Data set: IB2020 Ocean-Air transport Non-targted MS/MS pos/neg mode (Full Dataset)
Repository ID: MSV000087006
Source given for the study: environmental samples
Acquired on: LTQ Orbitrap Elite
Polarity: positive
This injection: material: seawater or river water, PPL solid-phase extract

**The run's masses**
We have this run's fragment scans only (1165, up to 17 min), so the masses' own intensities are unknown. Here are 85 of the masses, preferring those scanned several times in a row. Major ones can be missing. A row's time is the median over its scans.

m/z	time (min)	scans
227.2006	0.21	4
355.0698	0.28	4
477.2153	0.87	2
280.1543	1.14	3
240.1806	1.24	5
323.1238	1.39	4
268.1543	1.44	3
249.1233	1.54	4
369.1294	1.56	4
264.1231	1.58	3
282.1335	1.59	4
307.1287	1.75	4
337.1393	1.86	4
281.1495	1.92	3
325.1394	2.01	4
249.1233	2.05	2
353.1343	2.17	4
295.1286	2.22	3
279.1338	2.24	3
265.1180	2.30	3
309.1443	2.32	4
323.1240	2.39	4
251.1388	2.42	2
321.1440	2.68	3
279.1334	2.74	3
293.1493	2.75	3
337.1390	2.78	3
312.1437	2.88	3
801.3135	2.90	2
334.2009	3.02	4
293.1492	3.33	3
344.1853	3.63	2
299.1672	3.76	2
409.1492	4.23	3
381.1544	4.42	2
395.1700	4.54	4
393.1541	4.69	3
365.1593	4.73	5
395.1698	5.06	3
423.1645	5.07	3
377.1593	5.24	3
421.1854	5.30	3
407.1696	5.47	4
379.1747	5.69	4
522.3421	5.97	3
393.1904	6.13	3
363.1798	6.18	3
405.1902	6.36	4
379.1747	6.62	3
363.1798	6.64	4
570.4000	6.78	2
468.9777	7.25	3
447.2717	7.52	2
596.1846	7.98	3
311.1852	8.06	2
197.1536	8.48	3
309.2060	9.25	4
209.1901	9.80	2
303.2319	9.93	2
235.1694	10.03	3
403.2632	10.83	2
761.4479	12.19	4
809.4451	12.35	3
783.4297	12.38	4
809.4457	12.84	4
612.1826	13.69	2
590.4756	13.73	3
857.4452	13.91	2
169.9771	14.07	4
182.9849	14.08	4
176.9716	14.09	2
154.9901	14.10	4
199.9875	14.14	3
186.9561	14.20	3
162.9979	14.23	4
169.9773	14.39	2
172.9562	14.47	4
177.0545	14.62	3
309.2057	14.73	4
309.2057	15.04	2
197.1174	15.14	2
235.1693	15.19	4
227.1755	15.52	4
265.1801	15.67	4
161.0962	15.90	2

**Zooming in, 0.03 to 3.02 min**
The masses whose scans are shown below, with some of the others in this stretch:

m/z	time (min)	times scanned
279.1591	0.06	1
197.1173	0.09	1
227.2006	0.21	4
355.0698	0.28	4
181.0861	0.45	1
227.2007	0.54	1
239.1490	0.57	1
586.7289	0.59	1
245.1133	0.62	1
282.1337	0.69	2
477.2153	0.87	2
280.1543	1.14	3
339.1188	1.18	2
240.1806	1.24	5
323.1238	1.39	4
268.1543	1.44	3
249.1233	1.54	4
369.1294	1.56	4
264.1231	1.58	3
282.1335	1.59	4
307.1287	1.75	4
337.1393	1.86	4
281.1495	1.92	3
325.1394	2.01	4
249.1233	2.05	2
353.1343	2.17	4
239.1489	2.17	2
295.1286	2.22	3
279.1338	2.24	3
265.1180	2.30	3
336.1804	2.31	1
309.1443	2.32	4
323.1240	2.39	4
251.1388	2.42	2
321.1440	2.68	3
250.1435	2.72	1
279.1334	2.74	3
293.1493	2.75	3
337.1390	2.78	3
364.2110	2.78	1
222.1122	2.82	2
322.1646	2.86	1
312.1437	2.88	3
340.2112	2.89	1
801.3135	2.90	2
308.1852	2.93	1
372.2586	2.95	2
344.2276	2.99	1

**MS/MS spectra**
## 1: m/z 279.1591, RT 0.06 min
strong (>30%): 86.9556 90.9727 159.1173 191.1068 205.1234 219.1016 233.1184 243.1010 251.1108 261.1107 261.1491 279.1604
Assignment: Composition C16H23O4+; not identified further.

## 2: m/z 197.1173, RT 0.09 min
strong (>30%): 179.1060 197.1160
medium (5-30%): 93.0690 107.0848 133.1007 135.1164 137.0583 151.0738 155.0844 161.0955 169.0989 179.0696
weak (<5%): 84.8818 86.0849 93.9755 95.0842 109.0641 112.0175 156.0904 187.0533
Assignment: [M+H]+ of C11H16O3; a weak lead is Loliolide, CC1(C)CC(O)CC2(C)OC(=O)C=C12 or something close to it. Confidence 0.52.
Chance of each structure for C11H16O3 [M+H]+:
  Loliolide, CC1(C)CC(O)CC2(C)OC(=O)C=C12 (0.40)
  other (0.60)
Peaks:
  m/z 93.0690 C7H9+ (C4H8O3 lost)
  m/z 95.0842 C7H11+ (C4H6O3 lost)
  m/z 107.0848 C8H11+ (C3H6O3 lost)
  m/z 109.0641 C7H9O+ (C4H8O2 lost)
  m/z 133.1007 C10H13+ (CH2O2 + H2O lost)
  m/z 135.1164 C10H15+ (CH2O3 lost)
  m/z 137.0583 C8H9O2+ (C3H8O lost)
  m/z 151.0738 C9H11O2+ (C2H6O lost)
  m/z 161.0955 C11H13O+ (2 H2O lost)
  m/z 179.1060 C11H15O2+ (H2O lost)
  m/z 197.1160 C11H17O3+ precursor

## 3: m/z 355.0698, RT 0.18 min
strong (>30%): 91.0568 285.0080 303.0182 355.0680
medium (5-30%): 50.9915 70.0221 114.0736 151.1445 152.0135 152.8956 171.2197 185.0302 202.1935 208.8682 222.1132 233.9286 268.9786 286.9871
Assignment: Reads as siloxane background ion. A better scan would help confirm this. Confidence 0.93.

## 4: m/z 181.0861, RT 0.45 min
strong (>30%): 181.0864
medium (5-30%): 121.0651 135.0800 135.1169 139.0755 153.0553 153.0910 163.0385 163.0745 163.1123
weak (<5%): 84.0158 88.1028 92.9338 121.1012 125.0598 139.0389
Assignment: Ion C10H13O3+, likely [M+H]+ of C10H12O3; structure open. Confidence 0.83.
Peaks:
  m/z 121.0651 C8H9O+ (C2H4O2 lost)
  m/z 125.0598 C7H9O2+ (C3H4O lost)
  m/z 135.0800 C9H11O+ (CH2O2 lost)
  m/z 139.0389 C7H7O3+ (C3H6 lost)
  m/z 139.0755 C8H11O2+ (C2H2O lost)
  m/z 153.0910 C9H13O2+ (CO lost)
  m/z 163.0745 C10H11O2+ (H2O lost)
  m/z 181.0864 C10H13O3+ precursor

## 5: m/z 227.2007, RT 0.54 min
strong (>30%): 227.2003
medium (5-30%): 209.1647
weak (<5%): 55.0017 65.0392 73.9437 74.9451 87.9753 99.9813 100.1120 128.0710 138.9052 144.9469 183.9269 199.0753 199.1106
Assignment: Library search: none. Formula: undetermined.

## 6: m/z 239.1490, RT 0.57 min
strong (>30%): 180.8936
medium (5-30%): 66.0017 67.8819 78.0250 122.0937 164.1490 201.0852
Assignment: Tentative composition C10H23O6+. A better scan would help confirm this.

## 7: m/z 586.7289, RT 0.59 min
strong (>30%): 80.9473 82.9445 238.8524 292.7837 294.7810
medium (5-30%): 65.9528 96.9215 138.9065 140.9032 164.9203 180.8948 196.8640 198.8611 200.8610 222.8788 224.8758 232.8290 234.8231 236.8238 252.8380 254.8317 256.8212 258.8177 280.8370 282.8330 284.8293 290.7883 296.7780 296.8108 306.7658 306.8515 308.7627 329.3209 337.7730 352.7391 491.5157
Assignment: Reads as inorganic or metal-containing ion. Confidence 0.80.

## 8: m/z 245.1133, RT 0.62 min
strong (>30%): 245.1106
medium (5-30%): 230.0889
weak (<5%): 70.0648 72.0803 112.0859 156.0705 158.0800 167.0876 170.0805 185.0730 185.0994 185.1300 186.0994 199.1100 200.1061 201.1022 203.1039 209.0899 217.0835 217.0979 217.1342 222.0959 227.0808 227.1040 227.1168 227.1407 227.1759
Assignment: [M+H]+ of C10H16N2O5; best candidate, uncertain: Palythine, COC1=C(N)CC(O)(CO)CC1=NCC(=O)O. Confidence 0.50.
Chance of each structure for C10H16N2O5 [M+H]+:
  Palythine, COC1=C(N)CC(O)(CO)CC1=NCC(=O)O (0.50)
  other (0.50)
Peaks:
  m/z 70.0648 C4H8N+ (C6H9NO5 lost)
  m/z 72.0803 C4H10N+ (C6H7NO5 lost)
  m/z 158.0800 C7H12NO3+ (C3H5NO2 lost)
  m/z 170.0805 C8H12NO3+ (C2H5NO2 lost)
  m/z 209.0899 C10H13N2O3+ (2 H2O lost)
  m/z 230.0889 C9H14N2O5+•
  m/z 245.1106 C10H17N2O5+ precursor

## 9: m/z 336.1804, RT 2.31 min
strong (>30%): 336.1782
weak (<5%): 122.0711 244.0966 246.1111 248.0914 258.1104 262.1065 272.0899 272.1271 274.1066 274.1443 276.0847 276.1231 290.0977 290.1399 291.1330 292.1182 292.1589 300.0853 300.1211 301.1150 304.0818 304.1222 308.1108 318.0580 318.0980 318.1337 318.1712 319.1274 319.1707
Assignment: Tentative composition C18H26NO5+. This spectrum alone may not be enough to confirm it.

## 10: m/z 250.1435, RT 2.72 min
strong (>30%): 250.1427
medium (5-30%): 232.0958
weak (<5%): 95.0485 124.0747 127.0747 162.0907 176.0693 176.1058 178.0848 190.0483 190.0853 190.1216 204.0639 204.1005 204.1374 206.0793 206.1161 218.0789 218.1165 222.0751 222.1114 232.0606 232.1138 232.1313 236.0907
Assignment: Tentative composition C14H20NO3+. This ion alone may not settle the call. Confidence 0.73.
Peaks:
  m/z 95.0485 C6H7O+ (C8H13NO2 lost)
  m/z 124.0747 C7H10NO+ (C7H10O2 lost)
  m/z 127.0747 C7H11O2+ (C7H9NO lost)
  m/z 162.0907 C10H12NO+ (C4H8O2 lost)
  m/z 176.0693 C10H10NO2+ (C4H10O lost)
  m/z 176.1058 C11H14NO+ (C3H6O2 lost)
  m/z 178.0848 C10H12NO2+ (C4H8O lost)
  m/z 190.0853 C11H12NO2+ (C3H8O lost)
  m/z 190.1216 C12H16NO+ (C2H4O2 lost)
  m/z 204.1005 C12H14NO2+ (C2H6O lost)
  m/z 204.1374 C13H18NO+ (CH2O2 lost)
  m/z 206.0793 C11H12NO3+ (C3H8 lost)
  m/z 206.1161 C12H16NO2+ (C2H4O lost)
  m/z 218.1165 C13H16NO2+ (CH4O lost)
  m/z 222.1114 C12H16NO3+ (C2H4 lost)
  m/z 232.1313 C14H18NO2+ (H2O lost)
  m/z 250.1427 C14H20NO3+ precursor

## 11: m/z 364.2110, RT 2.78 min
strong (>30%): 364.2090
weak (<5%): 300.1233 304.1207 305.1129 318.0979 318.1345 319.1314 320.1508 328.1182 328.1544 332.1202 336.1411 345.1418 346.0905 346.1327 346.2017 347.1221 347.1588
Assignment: Tentative composition C20H30NO5+. A better scan would help confirm this.

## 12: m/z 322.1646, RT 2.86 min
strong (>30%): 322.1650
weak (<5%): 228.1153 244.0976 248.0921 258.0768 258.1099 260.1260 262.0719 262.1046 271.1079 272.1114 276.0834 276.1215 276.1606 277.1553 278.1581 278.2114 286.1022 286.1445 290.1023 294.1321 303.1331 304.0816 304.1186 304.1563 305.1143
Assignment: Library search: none. Formula: undetermined. Neutral losses: C2H4 to 294.1321, 2 H2O to 286.1445, C2H6O to 276.1215.

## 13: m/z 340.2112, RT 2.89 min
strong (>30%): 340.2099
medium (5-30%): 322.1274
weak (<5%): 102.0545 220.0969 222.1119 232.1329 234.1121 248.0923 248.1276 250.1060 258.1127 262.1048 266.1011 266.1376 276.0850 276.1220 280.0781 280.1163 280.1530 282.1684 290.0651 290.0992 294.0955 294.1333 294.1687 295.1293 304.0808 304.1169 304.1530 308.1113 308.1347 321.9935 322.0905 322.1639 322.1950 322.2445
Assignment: Reads as calcium adduct ion (CaC12H34N3O5+). Confidence 0.52.

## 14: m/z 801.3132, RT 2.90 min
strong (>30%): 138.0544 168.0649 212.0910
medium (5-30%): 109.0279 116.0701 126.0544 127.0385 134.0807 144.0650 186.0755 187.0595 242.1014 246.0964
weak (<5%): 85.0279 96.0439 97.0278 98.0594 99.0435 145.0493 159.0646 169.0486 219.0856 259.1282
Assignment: Tentative composition C32H53N2O21+. Confidence 0.65.
Peaks:
  m/z 109.0279 C6H5O2+
  m/z 116.0701 C5H10NO2+
  m/z 126.0544 C6H8NO2+
  m/z 127.0385 C6H7O3+
  m/z 134.0807 C5H12NO3+
  m/z 138.0544 C7H8NO2+
  m/z 144.0650 C6H10NO3+
  m/z 159.0646 C7H11O4+
  m/z 168.0649 C8H10NO3+
  m/z 186.0755 C8H12NO4+
  m/z 187.0595 C8H11O5+
  m/z 212.0910 C10H14NO4+
  m/z 242.1014 C11H16NO5+
  m/z 246.0964 C10H16NO6+
  m/z 259.1282 C11H19N2O5+

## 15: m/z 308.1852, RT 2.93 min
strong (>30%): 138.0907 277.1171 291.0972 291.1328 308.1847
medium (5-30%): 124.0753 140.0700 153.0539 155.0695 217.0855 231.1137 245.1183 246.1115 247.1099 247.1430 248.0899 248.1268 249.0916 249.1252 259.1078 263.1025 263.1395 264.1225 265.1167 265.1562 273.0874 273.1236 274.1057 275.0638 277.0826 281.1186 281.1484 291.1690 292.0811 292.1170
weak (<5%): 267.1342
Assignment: Reads as metal adduct ion. Confidence 0.80.

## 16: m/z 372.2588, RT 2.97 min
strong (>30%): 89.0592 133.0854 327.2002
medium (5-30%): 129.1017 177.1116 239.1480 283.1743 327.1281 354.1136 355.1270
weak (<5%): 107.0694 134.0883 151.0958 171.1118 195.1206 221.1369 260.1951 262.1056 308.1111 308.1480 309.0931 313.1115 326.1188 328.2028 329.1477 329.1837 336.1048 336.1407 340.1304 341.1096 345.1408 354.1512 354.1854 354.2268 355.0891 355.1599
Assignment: Ion C16H38NO8+, likely [M+NH4]+ of C16H34O8; structure open. Confidence 0.94. Likely class: Organooxygen compounds.
Peaks:
  m/z 89.0592 C4H9O2+
  m/z 107.0694 C4H11O3+
  m/z 133.0854 C6H13O3+
  m/z 177.1116 C8H17O4+
  m/z 239.1480 C10H23O6+ (C6H15NO2 lost)
  m/z 283.1743 C12H27O7+ (C4H11NO lost)
  m/z 327.2002 C14H31O8+ (C2H7N lost)

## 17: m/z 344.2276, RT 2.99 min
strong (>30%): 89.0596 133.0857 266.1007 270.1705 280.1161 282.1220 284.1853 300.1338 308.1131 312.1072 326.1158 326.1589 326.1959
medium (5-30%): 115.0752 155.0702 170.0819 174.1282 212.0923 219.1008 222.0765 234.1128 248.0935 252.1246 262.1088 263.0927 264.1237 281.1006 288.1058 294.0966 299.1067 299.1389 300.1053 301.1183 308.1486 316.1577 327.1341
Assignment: Tentative composition C14H34NO8+.

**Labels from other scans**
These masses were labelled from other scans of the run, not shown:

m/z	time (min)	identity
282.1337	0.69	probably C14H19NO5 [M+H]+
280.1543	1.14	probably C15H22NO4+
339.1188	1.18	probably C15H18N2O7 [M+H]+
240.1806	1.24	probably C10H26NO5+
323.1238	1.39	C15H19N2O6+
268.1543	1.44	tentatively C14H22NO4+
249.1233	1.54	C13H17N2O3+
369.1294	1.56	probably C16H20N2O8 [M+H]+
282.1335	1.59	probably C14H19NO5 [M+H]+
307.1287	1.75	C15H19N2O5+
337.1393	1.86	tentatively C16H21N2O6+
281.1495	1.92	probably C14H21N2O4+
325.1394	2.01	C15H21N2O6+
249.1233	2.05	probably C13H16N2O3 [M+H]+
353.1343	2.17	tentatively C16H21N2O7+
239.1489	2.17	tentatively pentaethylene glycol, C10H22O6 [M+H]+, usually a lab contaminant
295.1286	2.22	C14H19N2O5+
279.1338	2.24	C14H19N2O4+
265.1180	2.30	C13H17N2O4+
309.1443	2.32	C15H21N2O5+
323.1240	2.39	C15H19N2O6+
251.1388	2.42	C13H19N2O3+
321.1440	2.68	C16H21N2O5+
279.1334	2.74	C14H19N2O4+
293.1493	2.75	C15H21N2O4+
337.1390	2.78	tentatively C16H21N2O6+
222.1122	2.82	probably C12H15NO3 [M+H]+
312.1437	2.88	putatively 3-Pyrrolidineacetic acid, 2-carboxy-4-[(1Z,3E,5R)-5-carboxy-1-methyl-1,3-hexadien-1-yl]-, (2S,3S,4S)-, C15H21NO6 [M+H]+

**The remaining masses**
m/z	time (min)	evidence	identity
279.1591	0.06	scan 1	probably C16H23O4+
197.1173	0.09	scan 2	tentatively Loliolide or an isomer, C11H16O3 [M+H]+
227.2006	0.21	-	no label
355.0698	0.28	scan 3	probably a siloxane background ion
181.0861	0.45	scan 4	probably C10H12O3 [M+H]+
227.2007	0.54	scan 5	no label
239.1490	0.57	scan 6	tentatively C10H23O6+
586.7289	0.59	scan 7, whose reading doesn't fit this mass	no label
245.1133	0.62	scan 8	tentatively Palythine, C10H16N2O5 [M+H]+
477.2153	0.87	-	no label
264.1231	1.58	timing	probably [M+H-H2O]+ of the molecule that gives 282.1335 (C14H19NO5)
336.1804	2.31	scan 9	tentatively C18H26NO5+
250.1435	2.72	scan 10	tentatively C14H20NO3+
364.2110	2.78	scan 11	tentatively C20H30NO5+
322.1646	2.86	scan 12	no label
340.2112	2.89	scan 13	probably a calcium adduct ion
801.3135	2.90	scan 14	tentatively C32H53N2O21+
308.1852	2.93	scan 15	probably a metal adduct ion
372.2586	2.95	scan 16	probably C16H34O8 [M+NH4]+, in a PEG-type series, so probably a contaminant
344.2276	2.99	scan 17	tentatively C14H34NO8+

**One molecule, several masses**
- At 1.59 min, 2 masses probably come from one molecule, C14H19NO5: 282.1335 [M+H]+ and 264.1231 [M+H-H2O]+.